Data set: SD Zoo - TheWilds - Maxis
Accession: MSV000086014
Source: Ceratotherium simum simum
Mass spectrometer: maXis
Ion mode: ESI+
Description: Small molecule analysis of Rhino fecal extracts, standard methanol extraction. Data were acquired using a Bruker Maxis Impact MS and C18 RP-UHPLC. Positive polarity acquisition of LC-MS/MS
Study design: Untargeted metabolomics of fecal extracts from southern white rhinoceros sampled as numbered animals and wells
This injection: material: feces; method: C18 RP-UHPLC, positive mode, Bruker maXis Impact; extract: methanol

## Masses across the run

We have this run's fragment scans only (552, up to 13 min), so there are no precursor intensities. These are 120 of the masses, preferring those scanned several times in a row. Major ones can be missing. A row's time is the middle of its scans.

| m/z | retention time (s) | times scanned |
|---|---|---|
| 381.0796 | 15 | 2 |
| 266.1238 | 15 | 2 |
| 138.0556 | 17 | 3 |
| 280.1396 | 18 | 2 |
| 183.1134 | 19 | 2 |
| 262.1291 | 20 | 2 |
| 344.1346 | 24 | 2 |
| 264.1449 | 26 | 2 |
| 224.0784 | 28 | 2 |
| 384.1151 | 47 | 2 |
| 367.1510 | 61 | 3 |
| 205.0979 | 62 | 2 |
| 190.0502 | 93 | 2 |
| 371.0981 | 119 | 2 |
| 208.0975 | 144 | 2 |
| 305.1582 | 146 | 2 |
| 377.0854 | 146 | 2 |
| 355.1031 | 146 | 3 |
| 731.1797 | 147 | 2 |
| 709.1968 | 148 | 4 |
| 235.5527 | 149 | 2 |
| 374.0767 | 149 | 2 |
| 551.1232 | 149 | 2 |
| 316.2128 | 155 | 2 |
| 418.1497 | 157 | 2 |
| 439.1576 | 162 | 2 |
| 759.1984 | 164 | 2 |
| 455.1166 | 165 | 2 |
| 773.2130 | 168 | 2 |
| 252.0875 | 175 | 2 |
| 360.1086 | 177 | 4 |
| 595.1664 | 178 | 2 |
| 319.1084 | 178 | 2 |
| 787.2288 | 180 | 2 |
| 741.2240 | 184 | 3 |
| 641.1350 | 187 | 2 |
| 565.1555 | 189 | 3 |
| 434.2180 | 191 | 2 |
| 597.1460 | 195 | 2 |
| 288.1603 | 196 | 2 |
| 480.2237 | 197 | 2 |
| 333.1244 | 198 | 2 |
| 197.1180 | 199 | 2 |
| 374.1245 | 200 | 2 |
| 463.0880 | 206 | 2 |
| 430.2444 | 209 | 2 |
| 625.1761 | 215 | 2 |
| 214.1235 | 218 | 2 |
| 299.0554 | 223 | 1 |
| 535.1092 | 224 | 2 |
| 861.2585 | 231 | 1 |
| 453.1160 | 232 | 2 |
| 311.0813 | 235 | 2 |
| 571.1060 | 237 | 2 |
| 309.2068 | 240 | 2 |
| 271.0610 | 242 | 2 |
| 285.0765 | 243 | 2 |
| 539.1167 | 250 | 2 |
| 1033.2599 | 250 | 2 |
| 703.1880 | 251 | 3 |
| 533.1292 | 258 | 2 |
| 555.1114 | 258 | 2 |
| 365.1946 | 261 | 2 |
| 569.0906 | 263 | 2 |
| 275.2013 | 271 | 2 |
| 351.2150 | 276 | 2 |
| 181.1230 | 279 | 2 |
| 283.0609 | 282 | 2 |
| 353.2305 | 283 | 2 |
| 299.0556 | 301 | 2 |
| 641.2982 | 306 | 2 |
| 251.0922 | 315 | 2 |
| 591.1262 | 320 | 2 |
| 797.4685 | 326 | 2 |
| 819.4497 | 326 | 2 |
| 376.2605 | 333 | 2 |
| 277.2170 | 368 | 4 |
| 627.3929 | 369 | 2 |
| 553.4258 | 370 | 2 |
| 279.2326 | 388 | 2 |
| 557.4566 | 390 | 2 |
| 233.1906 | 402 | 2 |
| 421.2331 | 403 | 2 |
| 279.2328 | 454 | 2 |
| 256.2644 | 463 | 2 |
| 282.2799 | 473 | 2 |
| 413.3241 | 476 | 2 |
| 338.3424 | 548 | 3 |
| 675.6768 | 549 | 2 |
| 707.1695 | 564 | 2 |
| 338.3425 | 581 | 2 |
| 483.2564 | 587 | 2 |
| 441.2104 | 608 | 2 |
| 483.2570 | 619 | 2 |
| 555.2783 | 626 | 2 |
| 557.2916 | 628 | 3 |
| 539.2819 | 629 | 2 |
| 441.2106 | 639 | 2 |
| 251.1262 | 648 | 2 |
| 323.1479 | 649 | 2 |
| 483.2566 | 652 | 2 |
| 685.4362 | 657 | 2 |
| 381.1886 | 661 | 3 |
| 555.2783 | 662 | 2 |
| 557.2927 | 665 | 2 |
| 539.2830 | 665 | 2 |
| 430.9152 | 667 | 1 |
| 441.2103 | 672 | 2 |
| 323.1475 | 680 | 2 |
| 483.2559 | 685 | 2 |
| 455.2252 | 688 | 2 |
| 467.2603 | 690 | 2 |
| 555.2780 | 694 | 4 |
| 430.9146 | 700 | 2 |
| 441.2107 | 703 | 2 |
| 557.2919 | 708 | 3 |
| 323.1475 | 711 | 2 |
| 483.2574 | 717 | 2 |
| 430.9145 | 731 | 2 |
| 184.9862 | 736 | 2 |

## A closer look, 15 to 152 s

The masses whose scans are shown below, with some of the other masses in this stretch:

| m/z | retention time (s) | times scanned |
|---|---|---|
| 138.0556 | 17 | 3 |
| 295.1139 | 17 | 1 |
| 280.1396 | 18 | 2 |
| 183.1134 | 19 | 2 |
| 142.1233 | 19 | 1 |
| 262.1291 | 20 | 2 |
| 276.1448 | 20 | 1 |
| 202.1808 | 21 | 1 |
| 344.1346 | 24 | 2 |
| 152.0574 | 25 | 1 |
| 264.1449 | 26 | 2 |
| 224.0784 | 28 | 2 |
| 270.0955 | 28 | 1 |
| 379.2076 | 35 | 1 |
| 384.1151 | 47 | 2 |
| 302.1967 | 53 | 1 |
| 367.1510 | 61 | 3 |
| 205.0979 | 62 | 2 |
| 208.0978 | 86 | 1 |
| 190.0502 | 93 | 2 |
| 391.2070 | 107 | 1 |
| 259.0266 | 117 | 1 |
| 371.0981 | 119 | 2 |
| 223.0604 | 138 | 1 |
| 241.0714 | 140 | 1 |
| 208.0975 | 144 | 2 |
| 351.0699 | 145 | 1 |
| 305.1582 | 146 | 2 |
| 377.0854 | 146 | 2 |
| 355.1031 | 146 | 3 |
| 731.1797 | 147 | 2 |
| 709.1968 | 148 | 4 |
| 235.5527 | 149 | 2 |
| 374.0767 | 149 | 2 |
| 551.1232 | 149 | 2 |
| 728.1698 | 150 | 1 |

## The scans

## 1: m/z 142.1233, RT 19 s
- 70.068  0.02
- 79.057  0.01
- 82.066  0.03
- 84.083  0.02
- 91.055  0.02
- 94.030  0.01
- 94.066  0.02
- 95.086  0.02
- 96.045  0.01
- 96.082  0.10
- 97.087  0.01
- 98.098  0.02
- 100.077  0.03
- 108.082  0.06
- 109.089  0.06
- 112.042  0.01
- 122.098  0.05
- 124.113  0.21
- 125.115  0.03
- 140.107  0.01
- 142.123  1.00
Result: Likely formula C8H15NO ([M+H]+, ion C8H16NO+). Likely class: Pyrrolizidines.
Annotated peaks:
142.123: C8H16NO+ precursor
124.113: C8H14N+ (loss of H2O)
108.082: C7H10N+
100.077: C5H10NO+ (loss of C3H6)
96.082: C6H10N+ (loss of C2H6O)
95.086: C7H11+ (loss of CH5NO)
94.066: C6H8N+
82.066: C5H8N+ (loss of C3H8O)
Candidates for C8H15NO [M+H]+, with the chance of each:
Laburnine, OCC1CCN2CCCC12: 33%
other: 67%

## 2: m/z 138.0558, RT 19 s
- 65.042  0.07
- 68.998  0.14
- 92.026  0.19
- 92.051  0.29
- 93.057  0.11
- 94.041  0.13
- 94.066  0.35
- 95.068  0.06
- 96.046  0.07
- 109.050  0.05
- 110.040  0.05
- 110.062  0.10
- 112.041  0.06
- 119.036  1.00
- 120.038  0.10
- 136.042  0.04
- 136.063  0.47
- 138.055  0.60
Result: Composition C7H8NO2+; not identified further. Likely class: Pyridines and derivatives.
Annotated peaks:
138.055: C7H8NO2+ precursor
119.036: C7H5NO+•
96.046: C5H6NO+ (loss of C2H2O)
94.066: C6H8N+ (loss of CO2)
93.057: C6H7N+•
92.051: C6H6N+ (loss of CH2O2)
92.026: C6H4O+•
68.998: C3HO2+ (loss of C4H7N)

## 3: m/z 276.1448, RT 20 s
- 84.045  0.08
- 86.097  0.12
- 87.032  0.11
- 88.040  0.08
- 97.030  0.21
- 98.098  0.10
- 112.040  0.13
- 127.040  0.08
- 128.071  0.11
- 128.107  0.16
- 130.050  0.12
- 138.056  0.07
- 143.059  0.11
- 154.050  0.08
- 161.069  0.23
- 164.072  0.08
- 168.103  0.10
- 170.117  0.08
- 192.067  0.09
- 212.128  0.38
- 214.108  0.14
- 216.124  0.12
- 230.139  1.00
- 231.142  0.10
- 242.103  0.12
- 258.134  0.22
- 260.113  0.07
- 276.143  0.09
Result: Composition C12H22NO6+; not identified further. Likely class: Carboxylic acids and derivatives.
Annotated peaks:
276.143: C12H22NO6+ precursor
258.134: C12H20NO5+ (loss of H2O)
242.103: C11H16NO5+
230.139: C11H20NO4+ (loss of CH2O2)
216.124: C10H18NO4+ (loss of C2H4O2)
214.108: C10H16NO4+ (loss of C2H6O2)
212.128: C11H18NO3+ (loss of CH2O2 + H2O)
192.067: C10H10NO3+
168.103: C9H14NO2+
164.072: C9H10NO2+
138.056: C7H8NO2+
130.050: C5H8NO3+
128.107: C7H14NO+
128.071: C6H10NO2+
127.040: C6H7O3+
112.040: C5H6NO2+
98.098: C6H12N+
97.030: C5H5O2+
88.040: C3H6NO2+
86.097: C5H12N+
84.045: C4H6NO+

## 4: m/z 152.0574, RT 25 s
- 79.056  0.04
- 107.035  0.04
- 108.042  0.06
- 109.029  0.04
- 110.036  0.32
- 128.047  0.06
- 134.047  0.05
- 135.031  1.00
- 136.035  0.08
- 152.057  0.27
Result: Composition C5H6N5O+; not identified further. Likely class: Imidazopyrimidines.
Annotated peaks:
152.057: C5H6N5O+ precursor
135.031: C5H3N4O+ (loss of NH3)
134.047: C5H4N5+ (loss of H2O)
110.036: C4H4N3O+ (loss of CH2N2)

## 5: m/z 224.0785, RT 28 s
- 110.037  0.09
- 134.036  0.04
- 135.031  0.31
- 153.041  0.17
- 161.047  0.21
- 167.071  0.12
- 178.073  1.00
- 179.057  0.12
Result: Likely formula C8H9N5O3 ([M+H]+, ion C8H10N5O3+). Likely class: Carboxylic acids and derivatives.
Annotated peaks:
179.057: C7H7N4O2+ (loss of CH3NO)
178.073: C7H8N5O+ (loss of CH2O2)
167.071: C7H9N3O2+•
161.047: C7H5N4O+ (loss of CH5NO2)
153.041: C5H5N4O2+ (loss of C3H5NO)
135.031: C5H3N4O+ (loss of C3H7NO2)
134.036: C6H4N3O+ (loss of C2H6N2O2)
Candidates for C8H9N5O3 [M+H]+, with the chance of each:
2-[(6-oxo-1,7-dihydropurin-2-yl)amino]propanoic acid, CC(Nc1nc2nc[nH]c2c(=O)[nH]1)C(=O)O: 47%
N2-Carboxyethyl-guanine, O=C(O)CCNc1nc2nc[nH]c2c(=O)[nH]1: 8%
other: 45%

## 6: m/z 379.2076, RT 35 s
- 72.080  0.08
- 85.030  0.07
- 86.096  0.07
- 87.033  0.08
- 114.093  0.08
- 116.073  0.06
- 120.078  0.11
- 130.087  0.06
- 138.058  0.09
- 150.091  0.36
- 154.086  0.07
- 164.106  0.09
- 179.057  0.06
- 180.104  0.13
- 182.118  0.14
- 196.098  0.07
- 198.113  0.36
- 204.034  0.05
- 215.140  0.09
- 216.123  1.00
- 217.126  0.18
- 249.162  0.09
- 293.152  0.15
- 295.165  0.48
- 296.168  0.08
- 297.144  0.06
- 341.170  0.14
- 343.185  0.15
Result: Likely formula C16H30N2O8 ([M+H]+, ion C16H31N2O8+). Likely class: Carboxylic acids and derivatives.
Annotated peaks:
295.165: C15H23N2O4+
293.152: C15H21N2O4+
249.162: C14H21N2O2+
215.140: C10H19N2O3+
198.113: C10H16NO3+
196.098: C10H14NO3+
182.118: C10H16NO2+
180.104: C10H14NO2+
179.057: C6H11O6+
154.086: C8H12NO2+
150.091: C9H12NO+
130.087: C6H12NO2+
114.093: C6H12NO+
86.096: C5H12N+
85.030: C4H5O2+
72.080: C4H10N+
Candidates for C16H30N2O8 [M+H]+, with the chance of each:
CC(C)C(NC(=O)C(NCC(=O)C(O)C(O)C(O)CO)C(C)C)C(=O)O (in silico): 10%
CC(C)C(NC(=O)C(NCC1(O)OCC(O)C(O)C1O)C(C)C)C(=O)O (in silico): 4%
other: 86%

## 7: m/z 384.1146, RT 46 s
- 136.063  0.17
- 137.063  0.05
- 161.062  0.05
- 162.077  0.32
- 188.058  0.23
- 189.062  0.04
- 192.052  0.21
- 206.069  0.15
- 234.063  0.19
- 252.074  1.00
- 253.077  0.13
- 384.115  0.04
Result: Level 2: S-N6-succinyladenosine | C14H17N5O8 | [M+H]+ | O=C(O)CC(Nc1ncnc2c1ncn2C1OC(CO)C(O)C1O)C(=O)O. Belongs to Purine nucleosides.
Annotated peaks:
384.115: C14H18N5O8+ precursor
252.074: C9H10N5O4+ from *n1cnc2c(NC(CC(=O)O)C(=O)O)ncnc21
206.069: C8H8N5O2+
188.058: C8H6N5O+
136.063: C5H6N5+ protonated adenine

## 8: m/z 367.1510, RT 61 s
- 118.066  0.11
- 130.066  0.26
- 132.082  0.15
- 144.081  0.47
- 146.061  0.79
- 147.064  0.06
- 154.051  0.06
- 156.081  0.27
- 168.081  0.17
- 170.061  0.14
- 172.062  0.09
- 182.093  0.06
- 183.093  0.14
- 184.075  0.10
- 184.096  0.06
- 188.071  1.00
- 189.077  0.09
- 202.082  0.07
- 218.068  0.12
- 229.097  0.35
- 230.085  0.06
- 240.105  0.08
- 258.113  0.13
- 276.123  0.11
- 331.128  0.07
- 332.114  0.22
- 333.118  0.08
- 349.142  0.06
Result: Level 3: C17H22N2O7 | [M+H]+ | 1-beta-D-Glucopyranosyl-L-tryptophan or isomer | NC(Cc1cn(C2OC(CO)C(O)C(O)C2O)c2ccccc12)C(=O)O. Compound class: Nucleosides, nucleotides, and analogues > Nucleoside and nucleotide analogues.
Annotated peaks:
332.114: C17H18NO6+ (loss of H2O + NH3)
276.123: C15H18NO4+ (loss of C2H5NO3)
258.113: C15H16NO3+
240.105: C15H14NO2+
229.097: C13H13N2O2+
218.068: C8H12NO6+
188.071: C11H10NO2+
183.093: C12H11N2+
172.062: C7H10NO4+
170.061: C11H8NO+
168.081: C12H10N+
156.081: C11H10N+
154.051: C7H8NO3+
146.061: C9H8NO+
144.081: C10H10N+
132.082: C9H10N+
130.066: C9H8N+
118.066: C8H8N+

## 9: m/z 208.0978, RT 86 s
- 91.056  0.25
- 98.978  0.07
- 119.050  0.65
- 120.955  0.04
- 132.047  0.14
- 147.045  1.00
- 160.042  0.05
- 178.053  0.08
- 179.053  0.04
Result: Composition C11H14NO3+; not identified further. Likely class: Cinnamic acids and derivatives.
Annotated peaks:
147.045: C9H7O2+ (loss of C2H7NO)
119.050: C8H7O+ (loss of C3H7NO2)
91.056: C7H7+

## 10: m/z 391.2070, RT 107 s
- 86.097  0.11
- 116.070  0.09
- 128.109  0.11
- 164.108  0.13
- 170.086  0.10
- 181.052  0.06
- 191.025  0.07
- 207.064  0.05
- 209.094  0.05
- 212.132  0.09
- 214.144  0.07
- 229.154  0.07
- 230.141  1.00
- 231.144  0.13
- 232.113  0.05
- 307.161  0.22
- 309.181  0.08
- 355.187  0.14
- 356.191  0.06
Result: Likely formula C17H30N2O8 ([M+H]+, ion C17H31N2O8+). Likely class: Carboxylic acids and derivatives.
Annotated peaks:
355.187: C17H27N2O6+ (loss of 2 H2O)
309.181: C16H25N2O4+
230.141: C11H20NO4+
214.144: C11H20NO3+
209.094: C10H13N2O3+
207.064: C6H11N2O6+
164.108: C10H14NO+
86.097: C5H12N+
Candidates for C17H30N2O8 [M+H]+, with the chance of each:
CC(C)CC(NCC(=O)C(O)C(O)C(O)CO)C(=O)N1CCCC1C(=O)O (in silico): 17%
CCC(C)C(NCC(=O)C(O)C(O)C(O)CO)C(=O)N1CCCC1C(=O)O (in silico): 3%
other: 80%

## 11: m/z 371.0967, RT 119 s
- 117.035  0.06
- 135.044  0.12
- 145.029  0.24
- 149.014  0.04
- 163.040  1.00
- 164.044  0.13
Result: Likely formula C16H18O10 ([M+H]+, ion C16H19O10+).
Annotated peaks:
163.040: C9H7O3+
145.029: C9H5O2+
135.044: C8H7O2+
117.035: C8H5O+
Candidates for C16H18O10 [M+H]+, with the chance of each:
O=C(C=Cc1ccc(O)c(O)c1)OC1CC(O)(C(=O)O)C(O)C(O)C1O: 12%
O=C(C=Cc1ccc(O)c(O)c1)OC1C(O)C(O)CC(O)(C(=O)O)C1O (in silico): 7%
O=C(C=Cc1ccc(O)c(O)c1)OC1(O)CC(O)(C(=O)O)CC(O)C1O: 3%
O=C(C=Cc1ccc(O)c(O)c1)OC1C(C(=O)O)OC(CO)C(O)C1O: 3%
other: 75%

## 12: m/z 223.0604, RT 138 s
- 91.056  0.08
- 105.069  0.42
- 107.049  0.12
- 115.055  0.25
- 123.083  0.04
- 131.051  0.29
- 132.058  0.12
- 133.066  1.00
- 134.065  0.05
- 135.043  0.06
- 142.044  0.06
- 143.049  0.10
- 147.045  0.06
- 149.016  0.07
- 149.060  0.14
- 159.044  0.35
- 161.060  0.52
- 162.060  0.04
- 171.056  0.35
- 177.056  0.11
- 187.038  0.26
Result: Composition C11H11O5+; not identified further.
Annotated peaks:
177.056: C10H9O3+ (loss of CH2O2)
161.060: C10H9O2+ (loss of CH2O3)
159.044: C10H7O2+ (loss of CH2O2 + H2O)
149.060: C9H9O2+ (loss of C2H2O3)
147.045: C9H7O2+ (loss of C2H4O3)
143.049: C10H7O+ (loss of CH4O4)
133.066: C9H9O+ (loss of C2H2O4)
132.058: C9H8O+•
115.055: C9H7+
107.049: C7H7O+

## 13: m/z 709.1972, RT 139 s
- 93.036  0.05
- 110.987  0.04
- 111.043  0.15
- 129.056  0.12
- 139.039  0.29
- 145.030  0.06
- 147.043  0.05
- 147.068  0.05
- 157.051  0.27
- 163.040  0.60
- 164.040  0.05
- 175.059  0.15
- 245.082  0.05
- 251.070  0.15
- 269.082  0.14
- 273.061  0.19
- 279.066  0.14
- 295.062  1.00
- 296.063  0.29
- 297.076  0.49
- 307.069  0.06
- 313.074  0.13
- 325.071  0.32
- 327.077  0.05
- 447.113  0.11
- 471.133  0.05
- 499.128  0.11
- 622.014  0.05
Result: Formula candidates: C30H38NaO18+, score 0.30. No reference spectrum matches.

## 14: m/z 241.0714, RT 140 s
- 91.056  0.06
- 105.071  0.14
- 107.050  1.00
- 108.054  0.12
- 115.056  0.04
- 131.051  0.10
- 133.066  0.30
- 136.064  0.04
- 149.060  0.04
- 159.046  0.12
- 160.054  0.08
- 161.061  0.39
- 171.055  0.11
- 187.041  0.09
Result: Tentatively Eucomic acid, O=C(O)CC(O)(Cc1ccc(O)cc1)C(=O)O (C11H12O6, [M+H]+). Likely class: Phenylpropanoic acids.
Annotated peaks:
187.041: C11H7O3+ (loss of 3 H2O)
161.061: C10H9O2+ (loss of CH4O4)
159.046: C10H7O2+
149.060: C9H9O2+ (loss of C2H4O4)
133.066: C9H9O+
131.051: C9H7O+
107.050: C7H7O+
105.071: C8H9+
Candidates for C11H12O6 [M+H]+, with the chance of each:
Eucomic acid, O=C(O)CC(O)(Cc1ccc(O)cc1)C(=O)O: 60%
2-hydroxy-2-[2-(4-hydroxyphenyl)ethyl]propanedioic acid, O=C(O)C(O)(CCc1ccc(O)cc1)C(=O)O: 4%
O=C(O)C(Cc1ccc(O)c(CO)c1)C(=O)O: 3%
other: 33%

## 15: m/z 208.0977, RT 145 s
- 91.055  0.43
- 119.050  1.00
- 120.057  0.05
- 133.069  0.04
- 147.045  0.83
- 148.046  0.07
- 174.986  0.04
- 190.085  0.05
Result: Composition C11H14NO3+; not identified further. Likely class: Cinnamic acids and derivatives.
Annotated peaks:
147.045: C9H7O2+ (loss of C2H7NO)
119.050: C8H7O+ (loss of C3H7NO2)
91.055: C7H7+

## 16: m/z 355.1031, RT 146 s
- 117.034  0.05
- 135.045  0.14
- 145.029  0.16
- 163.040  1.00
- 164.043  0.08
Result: Level 2: Chlorogenic Acid | C16H18O9 | [M+H]+ | c1(C=CC(=O)OC2CC(O)(C(=O)O)CC(O)C2O)ccc(O)c(O)c1 Alternative with the same formula: Cryptochlorogenic acid (O=C(C=Cc1ccc(O)c(O)c1)OC1C(O)CC(O)(C(=O)O)CC1O). (Organic oxygen compounds / Organooxygen compounds).
Annotated peaks:
163.040: C9H7O3+
145.029: C9H5O2+
135.045: C8H7O2+
117.034: C8H5O+

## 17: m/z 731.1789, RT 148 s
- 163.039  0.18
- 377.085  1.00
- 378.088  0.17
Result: Appears at about the same time as scan 16, and the two masses fit one molecule, C16H18O9, as [M+H]+ there and [2M+Na]+ here. The ion is then C32H36NaO18+.
Annotated peaks:
377.085: C16H18NaO9+
163.039: C9H7O3+

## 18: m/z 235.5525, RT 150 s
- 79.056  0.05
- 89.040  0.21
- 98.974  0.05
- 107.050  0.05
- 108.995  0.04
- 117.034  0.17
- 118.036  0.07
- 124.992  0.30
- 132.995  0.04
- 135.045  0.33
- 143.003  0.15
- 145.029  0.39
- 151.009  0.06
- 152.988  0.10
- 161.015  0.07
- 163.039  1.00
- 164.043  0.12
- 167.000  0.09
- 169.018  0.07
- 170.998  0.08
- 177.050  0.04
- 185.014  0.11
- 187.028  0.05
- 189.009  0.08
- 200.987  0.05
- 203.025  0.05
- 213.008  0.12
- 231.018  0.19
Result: No confident formula. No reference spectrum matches.

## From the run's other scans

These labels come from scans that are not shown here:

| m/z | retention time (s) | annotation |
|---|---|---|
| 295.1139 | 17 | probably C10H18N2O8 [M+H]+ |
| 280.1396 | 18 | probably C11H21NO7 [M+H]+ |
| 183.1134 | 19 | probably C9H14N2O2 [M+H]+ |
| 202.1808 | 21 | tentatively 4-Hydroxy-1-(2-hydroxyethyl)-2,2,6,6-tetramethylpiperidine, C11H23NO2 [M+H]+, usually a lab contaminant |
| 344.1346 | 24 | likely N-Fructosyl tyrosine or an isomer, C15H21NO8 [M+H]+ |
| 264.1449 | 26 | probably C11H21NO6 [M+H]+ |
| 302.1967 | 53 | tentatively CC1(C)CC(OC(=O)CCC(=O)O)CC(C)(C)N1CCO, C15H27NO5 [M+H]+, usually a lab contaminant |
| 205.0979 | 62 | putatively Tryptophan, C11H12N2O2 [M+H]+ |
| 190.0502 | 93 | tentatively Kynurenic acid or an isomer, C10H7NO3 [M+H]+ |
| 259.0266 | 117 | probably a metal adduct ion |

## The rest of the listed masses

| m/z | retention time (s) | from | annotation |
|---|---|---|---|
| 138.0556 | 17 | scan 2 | C7H8NO2+ |
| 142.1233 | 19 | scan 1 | probably C8H15NO [M+H]+ |
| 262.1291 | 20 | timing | probably [M+H-H2O]+ of the molecule that gives 280.1396 (C11H21NO7) |
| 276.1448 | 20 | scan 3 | C12H22NO6+ |
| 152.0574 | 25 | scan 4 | C5H6N5O+ |
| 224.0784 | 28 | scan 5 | probably C8H9N5O3 [M+H]+ |
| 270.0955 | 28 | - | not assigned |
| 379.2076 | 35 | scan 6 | probably C16H30N2O8 [M+H]+ |
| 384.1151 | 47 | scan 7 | putatively S-N6-succinyladenosine, C14H17N5O8 [M+H]+ |
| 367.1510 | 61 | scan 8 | tentatively 1-beta-D-Glucopyranosyl-L-tryptophan or an isomer, C17H22N2O7 [M+H]+ |
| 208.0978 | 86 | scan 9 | C11H14NO3+ |
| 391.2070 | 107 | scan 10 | probably C17H30N2O8 [M+H]+ |
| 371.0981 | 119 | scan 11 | probably C16H18O10 [M+H]+ |
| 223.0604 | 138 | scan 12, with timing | probably [M+H-H2O]+ of the molecule that gives 241.0714 (tentatively Eucomic acid) |
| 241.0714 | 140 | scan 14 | tentatively Eucomic acid, C11H12O6 [M+H]+ |
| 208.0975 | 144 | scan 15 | C11H14NO3+ |
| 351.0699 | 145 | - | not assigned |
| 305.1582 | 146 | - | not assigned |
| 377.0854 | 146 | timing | probably [M+Na]+ of the molecule that gives 355.1031 (putatively Chlorogenic Acid or an isomer) |
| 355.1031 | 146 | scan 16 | putatively Chlorogenic Acid or an isomer, C16H18O9 [M+H]+ |
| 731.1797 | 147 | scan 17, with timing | probably [2M+Na]+ of the molecule that gives 355.1031 (putatively Chlorogenic Acid or an isomer) |
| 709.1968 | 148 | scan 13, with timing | probably [2M+H]+ of the molecule that gives 355.1031 (putatively Chlorogenic Acid or an isomer) |
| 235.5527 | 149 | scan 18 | not assigned |
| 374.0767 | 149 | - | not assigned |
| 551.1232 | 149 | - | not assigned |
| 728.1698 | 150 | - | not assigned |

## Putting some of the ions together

- At 18 s, 2 masses probably come from one molecule, C11H21NO7: 280.1396 [M+H]+ and 262.1291 [M+H-H2O]+.
- At 140 s, 2 masses probably come from one molecule, tentatively Eucomic acid (C11H12O6): 241.0714 [M+H]+ and 223.0604 [M+H-H2O]+.
- At 146 s, 4 masses probably come from one molecule, putatively Chlorogenic Acid or an isomer (C16H18O9): 355.1031 [M+H]+, 377.0854 [M+Na]+, 709.1968 [2M+H]+ and 731.1797 [2M+Na]+.